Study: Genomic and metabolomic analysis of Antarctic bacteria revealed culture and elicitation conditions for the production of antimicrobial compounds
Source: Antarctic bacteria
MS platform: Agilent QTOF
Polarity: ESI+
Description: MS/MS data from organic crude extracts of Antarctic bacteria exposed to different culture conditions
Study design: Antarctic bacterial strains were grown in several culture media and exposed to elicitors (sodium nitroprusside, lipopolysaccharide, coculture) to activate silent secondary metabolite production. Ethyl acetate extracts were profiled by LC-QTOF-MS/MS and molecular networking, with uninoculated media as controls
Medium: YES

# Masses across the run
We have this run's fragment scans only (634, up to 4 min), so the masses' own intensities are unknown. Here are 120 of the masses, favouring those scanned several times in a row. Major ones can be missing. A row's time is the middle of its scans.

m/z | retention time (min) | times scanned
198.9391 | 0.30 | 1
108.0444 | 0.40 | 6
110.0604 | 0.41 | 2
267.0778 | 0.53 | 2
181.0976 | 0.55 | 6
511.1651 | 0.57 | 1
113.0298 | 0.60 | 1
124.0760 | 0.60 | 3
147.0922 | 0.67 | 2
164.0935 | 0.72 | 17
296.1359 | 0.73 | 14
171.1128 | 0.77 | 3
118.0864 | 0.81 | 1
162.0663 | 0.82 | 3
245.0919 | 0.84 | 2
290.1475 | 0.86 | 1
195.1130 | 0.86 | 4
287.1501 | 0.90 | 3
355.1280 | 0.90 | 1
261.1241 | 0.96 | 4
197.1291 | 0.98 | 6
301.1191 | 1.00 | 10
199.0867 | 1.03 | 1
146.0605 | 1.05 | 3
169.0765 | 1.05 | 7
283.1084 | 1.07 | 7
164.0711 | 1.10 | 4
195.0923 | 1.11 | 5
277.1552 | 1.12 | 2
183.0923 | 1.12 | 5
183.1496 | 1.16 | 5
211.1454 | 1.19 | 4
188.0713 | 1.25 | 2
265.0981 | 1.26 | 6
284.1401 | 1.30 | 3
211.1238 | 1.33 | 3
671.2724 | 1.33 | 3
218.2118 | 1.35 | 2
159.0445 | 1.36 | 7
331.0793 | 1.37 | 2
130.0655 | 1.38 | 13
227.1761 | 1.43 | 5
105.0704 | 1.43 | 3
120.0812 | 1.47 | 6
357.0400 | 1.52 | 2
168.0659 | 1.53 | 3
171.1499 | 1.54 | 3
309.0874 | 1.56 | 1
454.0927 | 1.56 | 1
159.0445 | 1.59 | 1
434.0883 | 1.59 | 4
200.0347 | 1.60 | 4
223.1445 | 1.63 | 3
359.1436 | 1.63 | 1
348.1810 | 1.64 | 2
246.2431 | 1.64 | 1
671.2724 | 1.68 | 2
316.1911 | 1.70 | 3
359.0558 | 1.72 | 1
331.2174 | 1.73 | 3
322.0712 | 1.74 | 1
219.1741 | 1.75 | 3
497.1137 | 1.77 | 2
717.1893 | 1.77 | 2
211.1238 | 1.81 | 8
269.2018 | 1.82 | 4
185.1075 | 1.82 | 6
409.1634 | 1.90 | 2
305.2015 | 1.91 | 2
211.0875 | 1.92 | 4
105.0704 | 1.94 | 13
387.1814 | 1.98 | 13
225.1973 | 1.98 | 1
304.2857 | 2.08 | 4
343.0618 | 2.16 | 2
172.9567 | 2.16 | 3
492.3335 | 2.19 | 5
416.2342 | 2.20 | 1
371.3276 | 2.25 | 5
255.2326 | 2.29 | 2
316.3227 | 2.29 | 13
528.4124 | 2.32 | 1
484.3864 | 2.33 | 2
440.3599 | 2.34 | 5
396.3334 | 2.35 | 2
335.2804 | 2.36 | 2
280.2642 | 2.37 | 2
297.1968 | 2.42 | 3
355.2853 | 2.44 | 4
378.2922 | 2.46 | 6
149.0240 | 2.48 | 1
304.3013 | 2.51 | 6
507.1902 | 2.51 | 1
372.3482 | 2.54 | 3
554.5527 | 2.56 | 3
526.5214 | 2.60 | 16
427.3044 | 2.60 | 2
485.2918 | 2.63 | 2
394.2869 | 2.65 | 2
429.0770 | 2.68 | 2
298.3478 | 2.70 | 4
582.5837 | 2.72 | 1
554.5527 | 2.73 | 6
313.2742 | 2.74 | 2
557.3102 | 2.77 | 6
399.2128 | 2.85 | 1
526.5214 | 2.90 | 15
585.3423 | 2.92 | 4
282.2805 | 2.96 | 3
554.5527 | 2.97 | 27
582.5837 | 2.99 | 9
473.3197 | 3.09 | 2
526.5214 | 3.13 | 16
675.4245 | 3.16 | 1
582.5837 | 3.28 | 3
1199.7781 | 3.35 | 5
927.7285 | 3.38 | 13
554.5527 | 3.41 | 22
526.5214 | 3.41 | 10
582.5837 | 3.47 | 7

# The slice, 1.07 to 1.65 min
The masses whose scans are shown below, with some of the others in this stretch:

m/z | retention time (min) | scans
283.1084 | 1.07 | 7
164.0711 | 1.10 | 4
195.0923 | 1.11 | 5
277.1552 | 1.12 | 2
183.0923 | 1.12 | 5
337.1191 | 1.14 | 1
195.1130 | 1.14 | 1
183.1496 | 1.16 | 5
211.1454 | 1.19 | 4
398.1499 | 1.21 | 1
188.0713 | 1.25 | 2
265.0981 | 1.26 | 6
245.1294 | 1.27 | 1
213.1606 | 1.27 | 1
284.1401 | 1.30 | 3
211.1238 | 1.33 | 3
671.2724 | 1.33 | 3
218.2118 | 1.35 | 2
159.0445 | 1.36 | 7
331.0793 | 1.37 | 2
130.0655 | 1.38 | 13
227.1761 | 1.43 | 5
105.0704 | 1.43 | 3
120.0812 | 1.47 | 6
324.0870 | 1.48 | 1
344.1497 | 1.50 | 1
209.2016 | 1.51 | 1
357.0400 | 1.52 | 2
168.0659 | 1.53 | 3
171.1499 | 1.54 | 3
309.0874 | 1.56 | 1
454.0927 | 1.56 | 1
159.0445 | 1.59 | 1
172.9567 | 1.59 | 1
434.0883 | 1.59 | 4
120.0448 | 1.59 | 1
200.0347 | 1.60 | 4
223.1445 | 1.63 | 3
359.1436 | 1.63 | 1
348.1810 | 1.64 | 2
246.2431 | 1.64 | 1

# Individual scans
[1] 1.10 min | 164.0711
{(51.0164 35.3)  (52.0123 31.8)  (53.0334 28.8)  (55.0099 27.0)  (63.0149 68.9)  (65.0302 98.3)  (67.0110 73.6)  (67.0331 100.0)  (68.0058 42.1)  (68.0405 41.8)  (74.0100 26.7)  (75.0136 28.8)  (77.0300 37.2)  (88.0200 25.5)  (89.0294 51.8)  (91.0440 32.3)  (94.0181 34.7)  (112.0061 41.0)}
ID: Tentative composition C9H10NO2+. A better scan would help confirm this. Much of the strong signal is not assigned to this ion.

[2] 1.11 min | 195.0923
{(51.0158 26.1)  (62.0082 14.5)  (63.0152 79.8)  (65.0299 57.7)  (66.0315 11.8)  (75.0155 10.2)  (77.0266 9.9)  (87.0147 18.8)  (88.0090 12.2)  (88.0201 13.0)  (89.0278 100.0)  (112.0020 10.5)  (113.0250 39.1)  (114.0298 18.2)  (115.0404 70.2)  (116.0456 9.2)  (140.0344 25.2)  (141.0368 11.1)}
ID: The ion is C13H11N2+. A better scan would help confirm this. Much of the strong signal is not assigned to this ion.

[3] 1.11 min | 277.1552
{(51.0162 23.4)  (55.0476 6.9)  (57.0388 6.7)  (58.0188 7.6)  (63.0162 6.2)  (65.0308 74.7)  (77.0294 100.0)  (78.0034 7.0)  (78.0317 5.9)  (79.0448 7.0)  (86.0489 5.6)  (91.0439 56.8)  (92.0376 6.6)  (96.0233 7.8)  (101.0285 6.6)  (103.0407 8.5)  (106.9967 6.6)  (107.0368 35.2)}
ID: The ion is C15H21N2O3+. A better scan would help confirm this. Much of the strong signal is not assigned to this ion.

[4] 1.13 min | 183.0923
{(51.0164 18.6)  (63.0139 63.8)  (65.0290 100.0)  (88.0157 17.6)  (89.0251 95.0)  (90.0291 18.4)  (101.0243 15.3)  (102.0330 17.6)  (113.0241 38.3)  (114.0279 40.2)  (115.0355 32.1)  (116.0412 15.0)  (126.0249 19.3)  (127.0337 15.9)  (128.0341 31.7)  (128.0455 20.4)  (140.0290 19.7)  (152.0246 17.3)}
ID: Tentative composition C12H11N2+. A better scan would help confirm this. Much of the strong signal is not assigned to this ion.

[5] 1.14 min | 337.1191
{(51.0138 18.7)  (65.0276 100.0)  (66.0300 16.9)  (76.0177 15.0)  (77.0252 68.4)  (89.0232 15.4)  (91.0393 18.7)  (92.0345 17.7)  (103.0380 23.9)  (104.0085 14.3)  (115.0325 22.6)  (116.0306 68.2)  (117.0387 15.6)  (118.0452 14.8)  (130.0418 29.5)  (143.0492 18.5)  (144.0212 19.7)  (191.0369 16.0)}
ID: Low-mass fragments fit 103.0380 C4H7O3+, 89.0232 C3H5O3+.

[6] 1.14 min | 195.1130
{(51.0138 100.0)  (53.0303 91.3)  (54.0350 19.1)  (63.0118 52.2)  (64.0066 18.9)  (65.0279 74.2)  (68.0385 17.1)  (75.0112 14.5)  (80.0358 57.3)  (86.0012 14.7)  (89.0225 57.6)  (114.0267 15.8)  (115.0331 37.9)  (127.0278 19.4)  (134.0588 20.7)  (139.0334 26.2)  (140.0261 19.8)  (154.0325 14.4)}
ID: Tentative composition C10H15N2O2+. A better scan would help confirm this. Much of the strong signal is not assigned to this ion.

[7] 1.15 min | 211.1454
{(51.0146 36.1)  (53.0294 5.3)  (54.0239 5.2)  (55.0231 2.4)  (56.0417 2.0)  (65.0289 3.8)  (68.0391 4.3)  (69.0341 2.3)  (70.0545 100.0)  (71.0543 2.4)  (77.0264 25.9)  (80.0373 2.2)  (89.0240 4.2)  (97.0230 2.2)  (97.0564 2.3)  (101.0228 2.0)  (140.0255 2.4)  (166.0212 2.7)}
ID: Tentative composition C11H19N2O2+. A better scan would help confirm this. Much of the strong signal is not assigned to this ion.

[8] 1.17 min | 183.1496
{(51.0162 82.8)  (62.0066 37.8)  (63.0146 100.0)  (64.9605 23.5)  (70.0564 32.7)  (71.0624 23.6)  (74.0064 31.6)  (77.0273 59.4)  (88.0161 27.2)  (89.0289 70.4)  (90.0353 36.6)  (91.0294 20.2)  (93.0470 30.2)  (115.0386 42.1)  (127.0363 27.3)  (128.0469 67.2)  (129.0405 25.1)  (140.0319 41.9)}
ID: Tentative composition C10H19N2O+. A better scan would help confirm this. Much of the strong signal is not assigned to this ion.

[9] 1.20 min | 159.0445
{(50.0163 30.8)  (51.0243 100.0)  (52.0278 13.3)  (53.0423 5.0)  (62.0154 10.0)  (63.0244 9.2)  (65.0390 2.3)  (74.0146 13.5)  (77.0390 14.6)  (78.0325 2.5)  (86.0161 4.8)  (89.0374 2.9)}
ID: The ion is C10H7O2+. Confidence 1.00.
Candidates for C10H6O2 [M+H]+, with the chance of each: 4-oxo-4-phenylbut-2-ynal, O=CC#CC(=O)c1ccccc1: 6%; 1,4-Naphthoquinone, O=C1C=CC(=O)c2ccccc21: 4%; none of these: 90%
Annotated peaks: 51.0243 C4H3+; 63.0244 C5H3+ loss of C5H4O2; 77.0390 C6H5+ loss of C4H2O2

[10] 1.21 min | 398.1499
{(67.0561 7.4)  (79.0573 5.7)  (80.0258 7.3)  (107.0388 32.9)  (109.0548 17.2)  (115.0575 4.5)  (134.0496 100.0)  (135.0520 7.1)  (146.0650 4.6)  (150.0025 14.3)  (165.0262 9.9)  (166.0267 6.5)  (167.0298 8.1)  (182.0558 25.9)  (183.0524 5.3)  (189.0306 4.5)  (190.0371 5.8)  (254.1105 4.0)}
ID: Likely formula C16H23N5O5S ([M+H]+, ion C16H24N5O5S+). Confidence 0.75. Class: Purine nucleosides. A better scan would help confirm this.
Candidates for C16H23N5O5S [M+H]+, with the chance of each: 2-Methylthioribosyl-trans-zeatin, CSc1nc(NCC=C(C)CO)c2ncn(C3OC(CO)C(O)C3O)c2n1: 10%; C=C(C)CC(O)Nc1nc(SC)nc2c1ncn2C1OC(CO)C(O)C1O: 3%; none of these: 87%
Annotated peaks: 115.0575 C6H11S+; 182.0558 C7H8N3O3+; 254.1105 C11H16N3O4+

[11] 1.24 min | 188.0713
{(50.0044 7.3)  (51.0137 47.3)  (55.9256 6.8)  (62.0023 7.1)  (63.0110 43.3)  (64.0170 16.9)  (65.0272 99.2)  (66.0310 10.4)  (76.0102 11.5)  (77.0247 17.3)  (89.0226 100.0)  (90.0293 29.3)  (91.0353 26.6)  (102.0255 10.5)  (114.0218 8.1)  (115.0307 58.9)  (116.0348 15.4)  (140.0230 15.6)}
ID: The ion is C11H10NO2+. A better scan would help confirm this. Much of the strong signal is not assigned to this ion.

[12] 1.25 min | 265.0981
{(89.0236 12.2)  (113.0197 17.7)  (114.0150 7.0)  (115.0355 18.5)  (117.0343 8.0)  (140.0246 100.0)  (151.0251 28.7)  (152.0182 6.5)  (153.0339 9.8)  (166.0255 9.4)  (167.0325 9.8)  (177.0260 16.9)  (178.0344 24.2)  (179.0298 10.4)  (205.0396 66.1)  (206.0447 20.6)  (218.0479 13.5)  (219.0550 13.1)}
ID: Likely formula C16H12N2O2 ([M+H]+, ion C16H13N2O2+). A better scan would help confirm this. Confidence 0.85.
Annotated peaks: 117.0343 C8H5O+

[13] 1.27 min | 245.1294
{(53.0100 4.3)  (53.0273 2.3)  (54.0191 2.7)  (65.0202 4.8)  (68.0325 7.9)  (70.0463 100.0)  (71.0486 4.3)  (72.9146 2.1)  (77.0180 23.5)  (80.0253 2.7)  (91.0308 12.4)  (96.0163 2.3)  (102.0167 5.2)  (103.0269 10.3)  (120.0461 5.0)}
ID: Tentative composition C14H17N2O2+. A better scan would help confirm this. Much of the strong signal is not assigned to this ion.

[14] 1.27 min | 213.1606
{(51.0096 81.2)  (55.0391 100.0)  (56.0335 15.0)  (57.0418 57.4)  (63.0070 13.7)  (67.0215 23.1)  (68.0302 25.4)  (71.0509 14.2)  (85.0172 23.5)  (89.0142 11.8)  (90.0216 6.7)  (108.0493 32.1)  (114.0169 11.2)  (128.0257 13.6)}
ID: Tentative composition C11H21N2O2+. A better scan would help confirm this. Much of the strong signal is not assigned to this ion.

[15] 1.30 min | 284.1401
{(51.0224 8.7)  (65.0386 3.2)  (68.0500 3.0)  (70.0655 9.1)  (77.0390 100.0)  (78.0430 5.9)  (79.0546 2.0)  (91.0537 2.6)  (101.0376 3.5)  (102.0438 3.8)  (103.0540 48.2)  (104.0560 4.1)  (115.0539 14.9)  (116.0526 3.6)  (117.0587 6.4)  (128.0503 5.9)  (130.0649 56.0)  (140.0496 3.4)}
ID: C16H17N3O2, [M+H]+: cyclo(L-Trp-L-Pro) or an isomer (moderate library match). O=C1NC(Cc2c[nH]c3ccccc23)C(=O)N2CCCC12.
Annotated peaks: 51.0224 C4H3+; 65.0386 C5H5+; 70.0655 C4H8N+; 77.0390 C6H5+; 91.0537 C7H7+; 103.0540 C8H7+; 115.0539 C9H7+; 128.0503 C9H6N+; 130.0649 C9H8N+

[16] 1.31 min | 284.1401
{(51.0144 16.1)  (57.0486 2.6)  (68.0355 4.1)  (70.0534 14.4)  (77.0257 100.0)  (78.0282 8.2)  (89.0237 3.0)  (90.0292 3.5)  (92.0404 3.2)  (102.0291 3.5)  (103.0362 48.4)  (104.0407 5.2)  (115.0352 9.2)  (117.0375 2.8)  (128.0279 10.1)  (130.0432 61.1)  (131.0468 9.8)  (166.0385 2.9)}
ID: Likely cyclo(L-Trp-L-Pro), O=C1NC(Cc2c[nH]c3ccccc23)C(=O)N2CCCC12 or a close isomer (C16H17N3O2, [M+H]+). A better scan would help confirm this. Confidence 0.76.

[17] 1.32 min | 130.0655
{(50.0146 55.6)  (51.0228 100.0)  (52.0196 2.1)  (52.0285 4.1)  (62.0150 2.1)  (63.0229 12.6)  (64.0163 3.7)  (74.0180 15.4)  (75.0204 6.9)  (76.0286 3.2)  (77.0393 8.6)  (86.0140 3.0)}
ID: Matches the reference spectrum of Quinoline. Formula C9H7N, ion [M+H]+, structure c1ccc2ncccc2c1. Regioisomers cannot be ruled out by MS2. (Organoheterocyclic compounds > Quinolines and derivatives).
Annotated peaks: 51.0228 C4H3+ loss of C5H5N; 63.0229 C5H3+ loss of C4H5N; 77.0393 C6H5+ phenyl

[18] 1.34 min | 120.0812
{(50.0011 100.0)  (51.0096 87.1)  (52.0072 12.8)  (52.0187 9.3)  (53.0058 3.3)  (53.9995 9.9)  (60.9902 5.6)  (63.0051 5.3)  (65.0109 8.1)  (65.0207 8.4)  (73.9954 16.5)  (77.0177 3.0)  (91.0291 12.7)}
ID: The ion is C8H10N+. Confidence 0.99.
Annotated peaks: 50.0011 C3N+ loss of C5H10; 52.0187 C3H2N+ loss of C5H8

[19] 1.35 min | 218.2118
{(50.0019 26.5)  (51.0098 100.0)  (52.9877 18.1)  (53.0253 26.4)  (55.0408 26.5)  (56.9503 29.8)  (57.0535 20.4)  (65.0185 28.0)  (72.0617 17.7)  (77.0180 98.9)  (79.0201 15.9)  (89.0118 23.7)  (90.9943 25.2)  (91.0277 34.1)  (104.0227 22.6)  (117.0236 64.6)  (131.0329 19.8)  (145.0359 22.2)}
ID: Tentative composition C12H28NO2+. A better scan would help confirm this. Much of the strong signal is not assigned to this ion.

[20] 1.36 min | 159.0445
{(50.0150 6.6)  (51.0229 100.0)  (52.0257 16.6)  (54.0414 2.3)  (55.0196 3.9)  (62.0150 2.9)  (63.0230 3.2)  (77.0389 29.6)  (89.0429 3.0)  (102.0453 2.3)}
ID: The ion is C10H7O2+. Confidence 1.00.
Candidates for C10H6O2 [M+H]+, with the chance of each: 4-oxo-4-phenylbut-2-ynal, O=CC#CC(=O)c1ccccc1: 6%; 1,4-Naphthoquinone, O=C1C=CC(=O)c2ccccc21: 4%; none of these: 90%
Annotated peaks: 51.0229 C4H3+; 77.0389 C6H5+ loss of C4H2O2

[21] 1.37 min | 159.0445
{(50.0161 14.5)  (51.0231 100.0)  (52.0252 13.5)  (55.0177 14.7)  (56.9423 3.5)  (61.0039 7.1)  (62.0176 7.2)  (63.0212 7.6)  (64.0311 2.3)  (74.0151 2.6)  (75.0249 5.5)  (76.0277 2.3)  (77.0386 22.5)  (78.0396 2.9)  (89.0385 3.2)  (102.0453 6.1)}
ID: The ion is C10H7O2+. Confidence 1.00.
Candidates for C10H6O2 [M+H]+, with the chance of each: 4-oxo-4-phenylbut-2-ynal, O=CC#CC(=O)c1ccccc1: 6%; 1,4-Naphthoquinone, O=C1C=CC(=O)c2ccccc21: 4%; none of these: 90%
Annotated peaks: 51.0231 C4H3+; 55.0177 C3H3O+; 63.0212 C5H3+ loss of C5H4O2; 77.0386 C6H5+ loss of C4H2O2

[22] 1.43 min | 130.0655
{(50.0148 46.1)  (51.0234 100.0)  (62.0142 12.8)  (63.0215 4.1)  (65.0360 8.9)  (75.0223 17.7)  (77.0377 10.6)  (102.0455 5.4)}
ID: C9H7N, seen as [M+H]+. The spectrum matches Quinoline, c1cnc2ccccc2c1 (MSI level 2).
Annotated peaks: 51.0234 C4H3+ loss of C5H5N; 63.0215 C5H3+ loss of C4H5N; 77.0377 C6H5+ phenyl

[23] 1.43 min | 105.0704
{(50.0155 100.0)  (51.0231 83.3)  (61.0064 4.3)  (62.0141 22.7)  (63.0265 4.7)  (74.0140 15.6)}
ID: The ion is C8H9+. Confidence 1.00.
Annotated peaks: 51.0231 C4H3+ loss of C4H6

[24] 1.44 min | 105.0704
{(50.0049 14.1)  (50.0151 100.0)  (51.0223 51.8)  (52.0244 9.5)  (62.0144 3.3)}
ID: The ion is C8H9+. Confidence 1.00.
Annotated peaks: 51.0223 C4H3+ loss of C4H6

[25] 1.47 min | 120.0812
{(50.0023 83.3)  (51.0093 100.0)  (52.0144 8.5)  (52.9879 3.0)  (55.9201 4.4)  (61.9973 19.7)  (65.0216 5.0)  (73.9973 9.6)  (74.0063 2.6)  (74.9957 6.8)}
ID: The ion is C8H10N+. Confidence 0.99.
Annotated peaks: 50.0023 C3N+ loss of C5H10

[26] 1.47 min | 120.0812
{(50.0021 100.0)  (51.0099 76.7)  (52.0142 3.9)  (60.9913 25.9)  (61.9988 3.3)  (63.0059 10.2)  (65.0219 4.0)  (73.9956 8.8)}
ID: The ion is C8H10N+. Confidence 0.99.
Annotated peaks: 50.0021 C3N+ loss of C5H10

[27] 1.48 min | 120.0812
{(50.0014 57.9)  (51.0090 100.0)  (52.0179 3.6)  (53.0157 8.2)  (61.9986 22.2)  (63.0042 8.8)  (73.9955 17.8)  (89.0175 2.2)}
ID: The ion is C8H10N+. Confidence 0.99.
Annotated peaks: 50.0014 C3N+ loss of C5H10

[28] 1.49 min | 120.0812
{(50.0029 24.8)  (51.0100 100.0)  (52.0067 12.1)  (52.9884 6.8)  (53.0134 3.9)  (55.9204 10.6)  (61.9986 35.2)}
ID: The ion is C8H10N+. Confidence 0.99.
Annotated peaks: 50.0029 C3N+ loss of C5H10

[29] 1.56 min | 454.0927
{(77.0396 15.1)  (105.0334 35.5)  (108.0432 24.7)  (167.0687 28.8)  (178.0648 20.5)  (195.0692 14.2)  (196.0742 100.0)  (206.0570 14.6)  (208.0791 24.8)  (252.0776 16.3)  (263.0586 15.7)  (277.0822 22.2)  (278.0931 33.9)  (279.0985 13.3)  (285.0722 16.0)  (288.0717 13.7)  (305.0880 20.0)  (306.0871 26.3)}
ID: Formula candidates: C15H24N3O9S2+, score 0.19.

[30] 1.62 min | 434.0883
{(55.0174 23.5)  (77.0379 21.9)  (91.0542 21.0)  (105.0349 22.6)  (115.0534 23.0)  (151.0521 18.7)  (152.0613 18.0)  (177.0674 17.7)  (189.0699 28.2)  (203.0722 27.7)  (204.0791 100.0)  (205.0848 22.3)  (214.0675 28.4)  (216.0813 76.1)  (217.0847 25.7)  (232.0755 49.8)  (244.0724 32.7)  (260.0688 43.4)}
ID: Low-mass fragments fit 91.0542 C7H7+, 55.0174 C3H3O+. Commonly read as 91.0542 (benzyl or tropylium), though other structures fit. Formula candidates: C20H20NO8S+, score 0.33.

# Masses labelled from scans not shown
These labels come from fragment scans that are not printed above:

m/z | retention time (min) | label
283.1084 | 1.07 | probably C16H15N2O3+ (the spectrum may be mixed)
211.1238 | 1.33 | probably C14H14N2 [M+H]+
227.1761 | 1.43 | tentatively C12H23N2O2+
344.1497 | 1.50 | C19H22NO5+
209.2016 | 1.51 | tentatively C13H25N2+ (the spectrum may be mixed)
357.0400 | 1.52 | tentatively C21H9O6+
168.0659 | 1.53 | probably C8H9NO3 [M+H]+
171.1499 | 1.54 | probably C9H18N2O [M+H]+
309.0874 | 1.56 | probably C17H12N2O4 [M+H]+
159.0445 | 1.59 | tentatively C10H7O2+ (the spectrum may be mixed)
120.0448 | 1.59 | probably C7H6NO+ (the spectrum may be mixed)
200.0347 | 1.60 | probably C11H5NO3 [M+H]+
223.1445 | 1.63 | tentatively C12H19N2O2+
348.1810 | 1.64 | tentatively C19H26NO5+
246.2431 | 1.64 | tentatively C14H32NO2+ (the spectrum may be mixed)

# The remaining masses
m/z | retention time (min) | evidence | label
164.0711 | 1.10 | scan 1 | tentatively C9H10NO2+ (the spectrum may be mixed)
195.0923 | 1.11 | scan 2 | probably C13H11N2+ (the spectrum may be mixed)
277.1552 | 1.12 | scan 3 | probably C15H21N2O3+ (the spectrum may be mixed)
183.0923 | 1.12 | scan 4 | tentatively C12H11N2+ (the spectrum may be mixed)
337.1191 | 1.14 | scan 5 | not assigned
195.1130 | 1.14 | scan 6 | tentatively C10H15N2O2+ (the spectrum may be mixed)
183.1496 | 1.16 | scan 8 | tentatively C10H19N2O+ (the spectrum may be mixed)
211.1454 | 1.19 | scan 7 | tentatively C11H19N2O2+ (the spectrum may be mixed)
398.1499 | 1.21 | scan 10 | probably C16H23N5O5S [M+H]+
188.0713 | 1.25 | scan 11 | probably C11H10NO2+ (the spectrum may be mixed)
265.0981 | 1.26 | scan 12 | probably C16H12N2O2 [M+H]+
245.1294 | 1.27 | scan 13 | tentatively C14H17N2O2+ (the spectrum may be mixed)
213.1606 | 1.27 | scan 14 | tentatively C11H21N2O2+ (the spectrum may be mixed)
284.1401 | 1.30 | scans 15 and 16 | likely cyclo(L-Trp-L-Pro) or an isomer, C16H17N3O2 [M+H]+
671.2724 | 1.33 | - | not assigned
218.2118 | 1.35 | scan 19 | tentatively C12H28NO2+ (the spectrum may be mixed)
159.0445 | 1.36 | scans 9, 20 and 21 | C10H7O2+
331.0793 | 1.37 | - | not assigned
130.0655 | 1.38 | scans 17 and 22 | putatively Quinoline, C9H7N [M+H]+
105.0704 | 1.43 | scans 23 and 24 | C8H9+
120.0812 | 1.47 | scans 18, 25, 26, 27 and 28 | C8H10N+
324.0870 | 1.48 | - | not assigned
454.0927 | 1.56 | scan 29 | not assigned
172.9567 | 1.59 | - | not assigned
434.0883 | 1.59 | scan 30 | not assigned
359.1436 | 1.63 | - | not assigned